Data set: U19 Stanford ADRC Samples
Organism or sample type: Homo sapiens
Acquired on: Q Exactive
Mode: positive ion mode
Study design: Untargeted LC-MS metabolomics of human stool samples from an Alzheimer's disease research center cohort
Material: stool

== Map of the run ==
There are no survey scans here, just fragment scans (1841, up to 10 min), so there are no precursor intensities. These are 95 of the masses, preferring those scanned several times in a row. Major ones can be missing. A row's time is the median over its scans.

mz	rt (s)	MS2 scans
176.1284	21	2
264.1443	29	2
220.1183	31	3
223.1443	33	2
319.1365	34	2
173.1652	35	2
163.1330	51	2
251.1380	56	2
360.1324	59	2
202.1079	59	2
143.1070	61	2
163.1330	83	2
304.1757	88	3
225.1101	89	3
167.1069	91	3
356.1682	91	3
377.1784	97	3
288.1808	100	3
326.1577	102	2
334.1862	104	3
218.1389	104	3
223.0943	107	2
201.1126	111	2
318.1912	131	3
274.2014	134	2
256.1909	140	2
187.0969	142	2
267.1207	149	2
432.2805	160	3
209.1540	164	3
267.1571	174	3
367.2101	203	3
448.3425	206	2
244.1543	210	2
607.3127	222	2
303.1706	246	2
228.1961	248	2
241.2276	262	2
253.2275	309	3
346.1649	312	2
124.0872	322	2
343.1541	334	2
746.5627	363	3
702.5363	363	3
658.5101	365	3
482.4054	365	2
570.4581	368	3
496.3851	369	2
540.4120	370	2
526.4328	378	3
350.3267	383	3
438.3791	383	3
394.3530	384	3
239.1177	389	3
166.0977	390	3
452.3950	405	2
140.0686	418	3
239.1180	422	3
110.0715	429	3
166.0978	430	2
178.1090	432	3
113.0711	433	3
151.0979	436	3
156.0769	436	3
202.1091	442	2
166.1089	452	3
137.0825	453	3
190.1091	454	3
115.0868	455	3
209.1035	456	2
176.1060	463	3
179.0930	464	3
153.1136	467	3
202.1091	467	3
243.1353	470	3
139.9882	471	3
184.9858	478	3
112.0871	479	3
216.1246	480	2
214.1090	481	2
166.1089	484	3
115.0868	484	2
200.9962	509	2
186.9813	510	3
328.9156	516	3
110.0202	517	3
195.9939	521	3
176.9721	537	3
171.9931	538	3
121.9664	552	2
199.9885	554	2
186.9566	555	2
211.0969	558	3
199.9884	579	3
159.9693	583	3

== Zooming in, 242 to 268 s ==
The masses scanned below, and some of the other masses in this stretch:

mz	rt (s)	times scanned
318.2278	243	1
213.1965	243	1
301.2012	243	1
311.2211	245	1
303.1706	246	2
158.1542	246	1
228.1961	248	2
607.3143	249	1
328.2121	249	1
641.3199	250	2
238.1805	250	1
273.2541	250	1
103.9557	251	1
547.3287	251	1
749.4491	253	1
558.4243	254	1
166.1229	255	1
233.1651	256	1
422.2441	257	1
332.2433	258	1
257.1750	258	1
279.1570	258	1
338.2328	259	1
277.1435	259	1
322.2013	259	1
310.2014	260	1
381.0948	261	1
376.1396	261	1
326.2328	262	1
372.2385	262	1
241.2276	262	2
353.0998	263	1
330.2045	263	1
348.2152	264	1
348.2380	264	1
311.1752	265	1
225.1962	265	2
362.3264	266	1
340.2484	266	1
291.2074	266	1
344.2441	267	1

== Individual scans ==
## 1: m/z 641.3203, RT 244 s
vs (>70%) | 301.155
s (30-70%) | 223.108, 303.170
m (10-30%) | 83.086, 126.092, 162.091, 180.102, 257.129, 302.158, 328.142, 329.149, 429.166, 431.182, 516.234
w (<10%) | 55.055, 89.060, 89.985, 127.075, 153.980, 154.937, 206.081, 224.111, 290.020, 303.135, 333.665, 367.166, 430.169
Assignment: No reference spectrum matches. Formula: undetermined. Fragments with one fitting formula: 126.092 C7H12NO+, 89.060 C4H9O2+, 83.086 C6H11+, 55.055 C4H7+.

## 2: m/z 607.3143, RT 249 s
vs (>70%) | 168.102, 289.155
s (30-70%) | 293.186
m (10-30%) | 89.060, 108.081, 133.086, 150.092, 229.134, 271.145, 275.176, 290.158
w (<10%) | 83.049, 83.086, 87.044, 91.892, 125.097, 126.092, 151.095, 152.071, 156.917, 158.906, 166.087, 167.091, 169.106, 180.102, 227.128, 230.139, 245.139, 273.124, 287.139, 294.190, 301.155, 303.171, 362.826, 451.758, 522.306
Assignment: Best ion formula, uncertain: C33H43N4O7+. Likely class: Tetrapyrroles and derivatives.
Annotated peaks:
  m/z 301.155 C17H21N2O3+
  m/z 293.186 C16H25N2O3+
  m/z 289.155 C16H21N2O3+
  m/z 275.176 C16H23N2O2+
  m/z 273.124 C15H17N2O3+
  m/z 271.145 C16H19N2O2+
  m/z 229.134 C14H17N2O+
  m/z 180.102 C10H14NO2+
  m/z 168.102 C9H14NO2+
  m/z 166.087 C9H12NO2+
  m/z 152.071 C8H10NO2+
  m/z 150.092 C9H12NO+
  m/z 126.092 C7H12NO+
  m/z 108.081 C7H10N+

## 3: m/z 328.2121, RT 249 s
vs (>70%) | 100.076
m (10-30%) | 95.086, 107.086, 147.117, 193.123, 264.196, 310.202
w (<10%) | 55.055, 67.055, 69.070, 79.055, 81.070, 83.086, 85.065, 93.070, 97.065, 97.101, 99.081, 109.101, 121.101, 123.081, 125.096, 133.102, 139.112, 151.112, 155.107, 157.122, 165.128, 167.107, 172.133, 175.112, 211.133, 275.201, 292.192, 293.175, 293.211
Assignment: Composition C17H30NO5+; not identified further.
Annotated peaks:
  m/z 310.202 C17H28NO4+ (H2O lost)
  m/z 293.175 C17H25O4+ (H2O + NH3 lost)
  m/z 292.192 C17H26NO3+ (2 H2O lost)
  m/z 264.196 C16H26NO2+ (CH2O2 + H2O lost)
  m/z 211.133 C12H19O3+
  m/z 193.123 C12H17O2+
  m/z 175.112 C12H15O+
  m/z 172.133 C9H18NO2+
  m/z 167.107 C10H15O2+
  m/z 165.128 C11H17O+
  m/z 157.122 C9H17O2+
  m/z 155.107 C9H15O2+
  m/z 151.112 C10H15O+
  m/z 147.117 C11H15+
  m/z 139.112 C9H15O+
  m/z 133.102 C10H13+
  m/z 125.096 C8H13O+
  m/z 123.081 C8H11O+
  m/z 121.101 C9H13+
  m/z 109.101 C8H13+
  m/z 107.086 C8H11+
  m/z 100.076 C5H10NO+
  m/z 99.081 C6H11O+
  m/z 97.101 C7H13+
  m/z 97.065 C6H9O+
  m/z 95.086 C7H11+
  m/z 93.070 C7H9+
  m/z 85.065 C5H9O+
  m/z 83.086 C6H11+
  m/z 81.070 C6H9+
  m/z 79.055 C6H7+
  m/z 69.070 C5H9+
  m/z 67.055 C5H7+
  m/z 55.055 C4H7+

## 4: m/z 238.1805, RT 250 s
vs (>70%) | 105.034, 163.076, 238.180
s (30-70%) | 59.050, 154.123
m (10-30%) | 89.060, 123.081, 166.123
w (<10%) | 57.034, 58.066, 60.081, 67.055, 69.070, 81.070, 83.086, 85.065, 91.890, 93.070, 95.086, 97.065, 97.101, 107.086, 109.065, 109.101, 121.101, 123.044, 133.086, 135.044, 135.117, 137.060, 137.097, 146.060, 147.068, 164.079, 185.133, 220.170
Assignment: Composition C14H24NO2+; not identified further.
Annotated peaks:
  m/z 238.180 C14H24NO2+ (precursor)
  m/z 220.170 C14H22NO+ (H2O lost)
  m/z 185.133 C14H17+ (2 H2O + NH3 lost)
  m/z 166.123 C10H16NO+ (C4H8O lost)
  m/z 154.123 C9H16NO+ (C5H8O lost)
  m/z 137.097 C9H13O+
  m/z 137.060 C8H9O2+
  m/z 135.117 C10H15+
  m/z 123.081 C8H11O+
  m/z 123.044 C7H7O2+
  m/z 121.101 C9H13+
  m/z 109.101 C8H13+
  m/z 109.065 C7H9O+
  m/z 107.086 C8H11+
  m/z 105.034 C7H5O+
  m/z 97.101 C7H13+
  m/z 97.065 C6H9O+
  m/z 95.086 C7H11+
  m/z 93.070 C7H9+
  m/z 85.065 C5H9O+
  m/z 83.086 C6H11+
  m/z 81.070 C6H9+
  m/z 69.070 C5H9+
  m/z 67.055 C5H7+
  m/z 60.081 C3H10N+
  m/z 59.050 C3H7O+
  m/z 58.066 C3H8N+
  m/z 57.034 C3H5O+

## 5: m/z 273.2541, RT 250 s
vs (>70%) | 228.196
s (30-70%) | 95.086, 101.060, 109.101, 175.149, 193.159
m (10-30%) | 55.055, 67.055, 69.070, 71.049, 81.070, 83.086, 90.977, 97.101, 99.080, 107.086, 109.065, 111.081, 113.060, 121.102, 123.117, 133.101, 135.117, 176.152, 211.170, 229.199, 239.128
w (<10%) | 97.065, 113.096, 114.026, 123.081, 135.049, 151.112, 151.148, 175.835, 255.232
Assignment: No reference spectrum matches. Formula candidates: C15H33N2O2+, score 0.16. Neutral losses: C2H7N to 228.196. Fragments with one fitting formula: 151.148 C11H19+, 123.117 C9H15+, 113.096 C7H13O+, 109.101 C8H13+, 101.060 C5H9O2+, 99.080 C6H11O+, 97.101 C7H13+, 95.086 C7H11+, 83.086 C6H11+, 81.070 C6H9+, 71.049 C4H7O+, 69.070 C5H9+, 67.055 C5H7+, 55.055 C4H7+.

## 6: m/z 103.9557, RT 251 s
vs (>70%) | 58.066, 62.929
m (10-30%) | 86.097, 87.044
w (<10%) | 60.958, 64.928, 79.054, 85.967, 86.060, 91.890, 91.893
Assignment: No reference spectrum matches. Formula: undetermined.

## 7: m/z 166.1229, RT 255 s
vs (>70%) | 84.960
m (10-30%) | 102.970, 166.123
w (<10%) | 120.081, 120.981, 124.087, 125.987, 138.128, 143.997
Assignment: Best ion formula, uncertain: C10H16NO+. Much of the strong signal is not assigned to this ion.

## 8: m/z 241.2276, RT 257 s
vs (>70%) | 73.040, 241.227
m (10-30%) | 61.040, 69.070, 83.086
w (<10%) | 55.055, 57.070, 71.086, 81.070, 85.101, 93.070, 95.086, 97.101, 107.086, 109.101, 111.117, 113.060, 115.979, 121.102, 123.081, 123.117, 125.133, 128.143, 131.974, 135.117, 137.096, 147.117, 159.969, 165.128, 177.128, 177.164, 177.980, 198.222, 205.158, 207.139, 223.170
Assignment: Ion C14H29N2O+, likely [M+H]+ of C14H28N2O; structure open.
Annotated peaks:
  m/z 241.227 C14H29N2O+ (precursor)
  m/z 198.222 C13H28N+ (HNCO lost)
  m/z 177.164 C13H21+
  m/z 123.117 C9H15+
  m/z 123.081 C8H11O+
  m/z 111.117 C8H15+
  m/z 109.101 C8H13+
  m/z 97.101 C7H13+
  m/z 95.086 C7H11+
  m/z 93.070 C7H9+
  m/z 83.086 C6H11+
  m/z 73.040 C2H5N2O+
  m/z 69.070 C5H9+
  m/z 57.070 C4H9+
  m/z 55.055 C4H7+
Ranked candidates for C14H28N2O [M+H]+:
  5,5-dipentyl-1,3-diazinan-2-one, CCCCCC1(CCCCC)CNC(=O)NC1: 8%
  4-undecylimidazolidin-2-one, CCCCCCCCCCCC1CNC(=O)N1: 8%
  something else: 84%

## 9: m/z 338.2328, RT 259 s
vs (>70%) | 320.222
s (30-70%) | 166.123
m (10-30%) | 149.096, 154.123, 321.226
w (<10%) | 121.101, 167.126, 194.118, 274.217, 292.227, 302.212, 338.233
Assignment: Ion C19H32NO4+, likely [M+H]+ of C19H31NO4; structure open.
Annotated peaks:
  m/z 338.233 C19H32NO4+ (precursor)
  m/z 320.222 C19H30NO3+ (H2O lost)
  m/z 302.212 C19H28NO2+ (2 H2O lost)
  m/z 292.227 C18H30NO2+ (CH2O2 lost)
  m/z 274.217 C18H28NO+ (CH2O2 + H2O lost)
  m/z 194.118 C11H16NO2+
  m/z 166.123 C10H16NO+
  m/z 154.123 C9H16NO+
  m/z 149.096 C10H13O+

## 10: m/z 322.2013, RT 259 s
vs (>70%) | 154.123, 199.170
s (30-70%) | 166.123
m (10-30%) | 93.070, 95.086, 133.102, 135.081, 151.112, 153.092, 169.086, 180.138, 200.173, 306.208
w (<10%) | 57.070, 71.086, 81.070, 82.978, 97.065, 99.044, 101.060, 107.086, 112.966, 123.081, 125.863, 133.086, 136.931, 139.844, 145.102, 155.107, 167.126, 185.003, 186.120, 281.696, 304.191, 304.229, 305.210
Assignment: Composition C18H28NO4+; not identified further.
Annotated peaks:
  m/z 304.191 C18H26NO3+ (H2O lost)
  m/z 199.170 C12H23O2+
  m/z 180.138 C11H18NO+
  m/z 169.086 C9H13O3+
  m/z 166.123 C10H16NO+
  m/z 155.107 C9H15O2+
  m/z 154.123 C9H16NO+
  m/z 153.092 C9H13O2+
  m/z 151.112 C10H15O+
  m/z 145.102 C11H13+
  m/z 135.081 C9H11O+
  m/z 133.102 C10H13+
  m/z 123.081 C8H11O+
  m/z 107.086 C8H11+
  m/z 101.060 C5H9O2+
  m/z 99.044 C5H7O2+
  m/z 97.065 C6H9O+
  m/z 95.086 C7H11+
  m/z 93.070 C7H9+
  m/z 81.070 C6H9+
  m/z 71.086 C5H11+
  m/z 57.070 C4H9+

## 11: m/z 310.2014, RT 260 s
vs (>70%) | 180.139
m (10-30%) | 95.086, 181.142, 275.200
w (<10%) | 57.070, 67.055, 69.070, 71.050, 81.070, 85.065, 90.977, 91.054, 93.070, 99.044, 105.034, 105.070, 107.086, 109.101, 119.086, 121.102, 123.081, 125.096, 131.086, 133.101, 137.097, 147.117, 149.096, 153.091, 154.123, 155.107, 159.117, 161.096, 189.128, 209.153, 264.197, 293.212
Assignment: Composition C17H28NO4+; not identified further.
Annotated peaks:
  m/z 264.197 C16H26NO2+ (CH2O2 lost)
  m/z 189.128 C13H17O+
  m/z 180.139 C11H18NO+
  m/z 159.117 C12H15+
  m/z 155.107 C9H15O2+
  m/z 154.123 C9H16NO+
  m/z 153.091 C9H13O2+
  m/z 149.096 C10H13O+
  m/z 147.117 C11H15+
  m/z 137.097 C9H13O+
  m/z 133.101 C10H13+
  m/z 131.086 C10H11+
  m/z 125.096 C8H13O+
  m/z 123.081 C8H11O+
  m/z 121.102 C9H13+
  m/z 119.086 C9H11+
  m/z 109.101 C8H13+
  m/z 107.086 C8H11+
  m/z 105.070 C8H9+
  m/z 105.034 C7H5O+
  m/z 99.044 C5H7O2+
  m/z 95.086 C7H11+
  m/z 93.070 C7H9+
  m/z 85.065 C5H9O+
  m/z 81.070 C6H9+
  m/z 71.050 C4H7O+
  m/z 69.070 C5H9+
  m/z 57.070 C4H9+

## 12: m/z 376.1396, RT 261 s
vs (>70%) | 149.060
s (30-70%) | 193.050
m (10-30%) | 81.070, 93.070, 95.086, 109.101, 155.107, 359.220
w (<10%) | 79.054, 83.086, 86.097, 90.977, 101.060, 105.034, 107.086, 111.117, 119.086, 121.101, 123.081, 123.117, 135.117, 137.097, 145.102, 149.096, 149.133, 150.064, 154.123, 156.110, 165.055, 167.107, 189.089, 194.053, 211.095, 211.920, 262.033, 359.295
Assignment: Ion C19H22NO7+, likely [M+NH4]+ of C19H18O7; structure open.
Annotated peaks:
  m/z 193.050 C10H9O4+
  m/z 167.107 C10H15O2+
  m/z 165.055 C9H9O3+
  m/z 155.107 C9H15O2+
  m/z 154.123 C9H16NO+
  m/z 149.133 C11H17+
  m/z 149.096 C10H13O+
  m/z 149.060 C9H9O2+
  m/z 145.102 C11H13+
  m/z 137.097 C9H13O+
  m/z 135.117 C10H15+
  m/z 123.117 C9H15+
  m/z 123.081 C8H11O+
  m/z 121.101 C9H13+
  m/z 119.086 C9H11+
  m/z 111.117 C8H15+
  m/z 109.101 C8H13+
  m/z 107.086 C8H11+
  m/z 105.034 C7H5O+
  m/z 101.060 C5H9O2+
  m/z 95.086 C7H11+
  m/z 93.070 C7H9+
  m/z 83.086 C6H11+
  m/z 81.070 C6H9+
  m/z 79.054 C6H7+

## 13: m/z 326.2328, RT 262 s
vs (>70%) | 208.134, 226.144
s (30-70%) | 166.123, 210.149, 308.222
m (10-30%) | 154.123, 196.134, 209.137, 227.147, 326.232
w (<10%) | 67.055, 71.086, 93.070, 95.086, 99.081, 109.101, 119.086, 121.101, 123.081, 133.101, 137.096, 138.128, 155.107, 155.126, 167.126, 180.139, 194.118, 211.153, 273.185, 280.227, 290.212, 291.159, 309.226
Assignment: Ion C18H32NO4+, likely [M+H]+ of C18H31NO4; structure open.
Annotated peaks:
  m/z 326.232 C18H32NO4+ (precursor)
  m/z 308.222 C18H30NO3+ (H2O lost)
  m/z 290.212 C18H28NO2+ (2 H2O lost)
  m/z 226.144 C12H20NO3+
  m/z 210.149 C12H20NO2+
  m/z 208.134 C12H18NO2+
  m/z 196.134 C11H18NO2+
  m/z 166.123 C10H16NO+
  m/z 155.107 C9H15O2+
  m/z 154.123 C9H16NO+
  m/z 138.128 C9H16N+
  m/z 137.096 C9H13O+
  m/z 95.086 C7H11+
  m/z 71.086 C5H11+

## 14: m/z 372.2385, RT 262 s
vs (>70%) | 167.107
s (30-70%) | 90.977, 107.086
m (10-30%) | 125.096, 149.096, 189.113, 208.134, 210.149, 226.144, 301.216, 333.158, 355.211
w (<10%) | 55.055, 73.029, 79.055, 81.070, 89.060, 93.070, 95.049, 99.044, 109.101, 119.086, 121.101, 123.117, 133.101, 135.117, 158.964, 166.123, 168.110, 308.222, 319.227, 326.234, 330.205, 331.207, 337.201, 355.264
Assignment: Ion C19H34NO6+, likely [M+NH4]+ of C19H30O6; structure open.
Annotated peaks:
  m/z 355.211 C19H31O6+ (NH3 lost)
  m/z 337.201 C19H29O5+ (H2O + NH3 lost)
  m/z 326.234 C18H32NO4+ (CH2O2 lost)
  m/z 308.222 C18H30NO3+ (CH2O2 + H2O lost)
  m/z 226.144 C12H20NO3+
  m/z 210.149 C12H20NO2+
  m/z 208.134 C12H18NO2+
  m/z 189.113 C9H17O4+
  m/z 167.107 C10H15O2+
  m/z 166.123 C10H16NO+
  m/z 149.096 C10H13O+
  m/z 135.117 C10H15+
  m/z 133.101 C10H13+
  m/z 125.096 C8H13O+
  m/z 123.117 C9H15+
  m/z 121.101 C9H13+
  m/z 119.086 C9H11+
  m/z 109.101 C8H13+
  m/z 107.086 C8H11+
  m/z 99.044 C5H7O2+
  m/z 95.049 C6H7O+
  m/z 93.070 C7H9+
  m/z 89.060 C4H9O2+
  m/z 81.070 C6H9+
  m/z 79.055 C6H7+
  m/z 73.029 C3H5O2+
  m/z 55.055 C4H7+

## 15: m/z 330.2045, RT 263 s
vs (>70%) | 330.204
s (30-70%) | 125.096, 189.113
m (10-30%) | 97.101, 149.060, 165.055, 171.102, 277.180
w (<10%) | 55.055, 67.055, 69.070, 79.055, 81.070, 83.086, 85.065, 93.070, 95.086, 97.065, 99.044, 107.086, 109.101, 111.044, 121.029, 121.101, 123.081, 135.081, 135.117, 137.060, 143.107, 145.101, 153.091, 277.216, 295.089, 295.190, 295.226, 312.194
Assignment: Composition C18H29NNaO3+; not identified further. Another ion of the same compound would help confirm this.
Annotated peaks:
  m/z 330.204 C18H29NNaO3+ (precursor)
  m/z 312.194 C18H27NNaO2+ (H2O lost)
  m/z 277.216 C18H29O2+ (NNaO lost)
  m/z 277.180 C17H25O3+ (CH4NNa lost)
  m/z 171.102 C9H15O3+
  m/z 165.055 C9H9O3+
  m/z 153.091 C9H13O2+
  m/z 149.060 C9H9O2+
  m/z 145.101 C11H13+
  m/z 143.107 C8H15O2+
  m/z 137.060 C8H9O2+
  m/z 135.117 C10H15+
  m/z 135.081 C9H11O+
  m/z 125.096 C8H13O+
  m/z 123.081 C8H11O+
  m/z 121.101 C9H13+
  m/z 121.029 C7H5O2+
  m/z 111.044 C6H7O2+
  m/z 109.101 C8H13+
  m/z 107.086 C8H11+
  m/z 99.044 C5H7O2+
  m/z 97.101 C7H13+
  m/z 97.065 C6H9O+
  m/z 95.086 C7H11+
  m/z 93.070 C7H9+
  m/z 85.065 C5H9O+
  m/z 83.086 C6H11+
  m/z 81.070 C6H9+
  m/z 79.055 C6H7+
  m/z 69.070 C5H9+
  m/z 67.055 C5H7+
  m/z 55.055 C4H7+

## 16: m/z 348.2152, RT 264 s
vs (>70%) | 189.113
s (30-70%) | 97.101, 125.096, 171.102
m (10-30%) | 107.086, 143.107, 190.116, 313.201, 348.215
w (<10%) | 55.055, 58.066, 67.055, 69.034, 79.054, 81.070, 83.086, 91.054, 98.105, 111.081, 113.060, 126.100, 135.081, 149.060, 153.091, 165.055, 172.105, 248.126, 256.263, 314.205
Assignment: Elutes with scan 13, and together they fit one molecule, C18H31NO4, as [M+H]+ there and [M+Na]+ here. The ion is then C18H31NNaO4+.
Annotated peaks:
  m/z 348.215 C18H31NNaO4+ (precursor)
  m/z 248.126 C12H19NNaO3+
  m/z 189.113 C9H17O4+
  m/z 171.102 C9H15O3+
  m/z 153.091 C9H13O2+
  m/z 143.107 C8H15O2+
  m/z 135.081 C9H11O+
  m/z 125.096 C8H13O+
  m/z 113.060 C6H9O2+
  m/z 107.086 C8H11+
  m/z 97.101 C7H13+
  m/z 91.054 C7H7+
  m/z 83.086 C6H11+
  m/z 81.070 C6H9+
  m/z 55.055 C4H7+

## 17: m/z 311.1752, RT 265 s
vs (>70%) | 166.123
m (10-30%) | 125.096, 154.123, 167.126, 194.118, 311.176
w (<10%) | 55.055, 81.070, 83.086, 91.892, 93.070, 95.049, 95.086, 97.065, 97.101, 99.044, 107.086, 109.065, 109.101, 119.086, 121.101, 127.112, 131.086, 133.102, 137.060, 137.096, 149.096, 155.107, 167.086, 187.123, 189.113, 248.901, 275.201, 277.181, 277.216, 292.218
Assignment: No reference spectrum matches. Formula candidates: C19H23N2O2+, score 0.44. Fragments with one fitting formula: 166.123 C10H16NO+, 149.096 C10H13O+, 125.096 C8H13O+, 121.101 C9H13+, 109.101 C8H13+, 107.086 C8H11+, 95.086 C7H11+, 83.086 C6H11+, 81.070 C6H9+, 55.055 C4H7+.

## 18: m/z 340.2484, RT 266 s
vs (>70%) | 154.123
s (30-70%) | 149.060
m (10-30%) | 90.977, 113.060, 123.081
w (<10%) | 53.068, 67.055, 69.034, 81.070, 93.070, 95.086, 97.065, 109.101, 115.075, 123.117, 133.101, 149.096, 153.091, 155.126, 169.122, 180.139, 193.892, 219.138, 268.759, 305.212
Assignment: Ion C19H34NO4+, likely [M+H]+ of C19H33NO4; structure open.
Annotated peaks:
  m/z 305.212 C19H29O3+ (H2O + NH3 lost)
  m/z 180.139 C11H18NO+
  m/z 169.122 C10H17O2+
  m/z 154.123 C9H16NO+
  m/z 153.091 C9H13O2+
  m/z 149.096 C10H13O+
  m/z 149.060 C9H9O2+
  m/z 133.101 C10H13+
  m/z 123.117 C9H15+
  m/z 123.081 C8H11O+
  m/z 115.075 C6H11O2+
  m/z 113.060 C6H9O2+
  m/z 109.101 C8H13+
  m/z 97.065 C6H9O+
  m/z 95.086 C7H11+
  m/z 93.070 C7H9+
  m/z 81.070 C6H9+
  m/z 69.034 C4H5O+
  m/z 67.055 C5H7+

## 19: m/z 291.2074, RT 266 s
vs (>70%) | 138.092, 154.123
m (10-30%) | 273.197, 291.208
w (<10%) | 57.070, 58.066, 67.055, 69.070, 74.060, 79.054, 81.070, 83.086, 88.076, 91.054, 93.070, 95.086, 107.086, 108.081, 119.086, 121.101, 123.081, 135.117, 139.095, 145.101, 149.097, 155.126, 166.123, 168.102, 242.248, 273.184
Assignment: Ion C17H27N2O2+; neutral C17H26N2O2, RDBE 6; structure open.
Annotated peaks:
  m/z 291.208 C17H27N2O2+ (precursor)
  m/z 273.197 C17H25N2O+ (H2O lost)
  m/z 168.102 C9H14NO2+
  m/z 154.123 C9H16NO+
  m/z 138.092 C8H12NO+
  m/z 121.101 C9H13+
  m/z 107.086 C8H11+
  m/z 95.086 C7H11+
  m/z 93.070 C7H9+
  m/z 79.054 C6H7+

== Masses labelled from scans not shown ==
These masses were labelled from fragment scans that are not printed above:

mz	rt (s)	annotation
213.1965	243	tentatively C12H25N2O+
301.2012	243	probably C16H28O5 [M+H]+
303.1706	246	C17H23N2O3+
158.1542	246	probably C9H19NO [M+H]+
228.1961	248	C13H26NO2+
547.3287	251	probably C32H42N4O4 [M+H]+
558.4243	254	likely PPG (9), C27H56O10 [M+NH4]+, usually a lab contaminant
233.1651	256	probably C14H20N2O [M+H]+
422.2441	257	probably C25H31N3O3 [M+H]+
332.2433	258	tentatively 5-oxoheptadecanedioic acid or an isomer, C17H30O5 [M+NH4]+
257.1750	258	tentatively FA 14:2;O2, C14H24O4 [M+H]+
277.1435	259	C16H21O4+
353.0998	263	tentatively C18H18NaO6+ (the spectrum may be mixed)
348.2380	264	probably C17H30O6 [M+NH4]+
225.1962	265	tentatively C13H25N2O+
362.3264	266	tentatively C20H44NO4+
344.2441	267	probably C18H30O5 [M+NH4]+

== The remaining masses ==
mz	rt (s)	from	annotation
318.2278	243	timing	probably [M+NH4]+ of the molecule that gives 301.2012 (C16H28O5)
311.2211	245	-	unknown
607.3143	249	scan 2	tentatively C33H43N4O7+
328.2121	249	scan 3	C17H30NO5+
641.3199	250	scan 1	unknown
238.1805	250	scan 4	C14H24NO2+
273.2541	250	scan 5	unknown
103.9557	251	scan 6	unknown
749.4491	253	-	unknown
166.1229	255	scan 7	tentatively C10H16NO+ (the spectrum may be mixed)
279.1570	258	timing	probably [M+Na]+ of the molecule that gives 257.1750 (tentatively FA 14:2;O2)
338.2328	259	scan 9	probably C19H31NO4 [M+H]+
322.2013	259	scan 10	C18H28NO4+
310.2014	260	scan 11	C17H28NO4+
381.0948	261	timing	probably [M+Na]+ of the molecule that gives 376.1396 (C19H18O7)
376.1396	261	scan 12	probably C19H18O7 [M+NH4]+
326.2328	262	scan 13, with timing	probably [M+H]+ of the molecule that gives 348.2152 (C18H31NO4)
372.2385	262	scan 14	probably C19H30O6 [M+NH4]+
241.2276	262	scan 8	probably C14H28N2O [M+H]+
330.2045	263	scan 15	probably C18H29NNaO3+
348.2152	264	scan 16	probably C18H31NO4 [M+Na]+
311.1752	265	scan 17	unknown
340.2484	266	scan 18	probably C19H33NO4 [M+H]+
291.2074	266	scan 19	C17H27N2O2+

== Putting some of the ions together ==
- At 243 s, 2 masses probably come from one molecule, C16H28O5: 301.2012 [M+H]+ and 318.2278 [M+NH4]+.
- At 258 s, 2 masses probably come from one molecule, tentatively FA 14:2;O2 (C14H24O4): 257.1750 [M+H]+ and 279.1570 [M+Na]+.
- At 261 s, 2 masses probably come from one molecule, C19H18O7: 376.1396 [M+NH4]+ and 381.0948 [M+Na]+.
- At 264 s, 2 masses probably come from one molecule, C18H31NO4: 348.2152 [M+Na]+ and 326.2328 [M+H]+.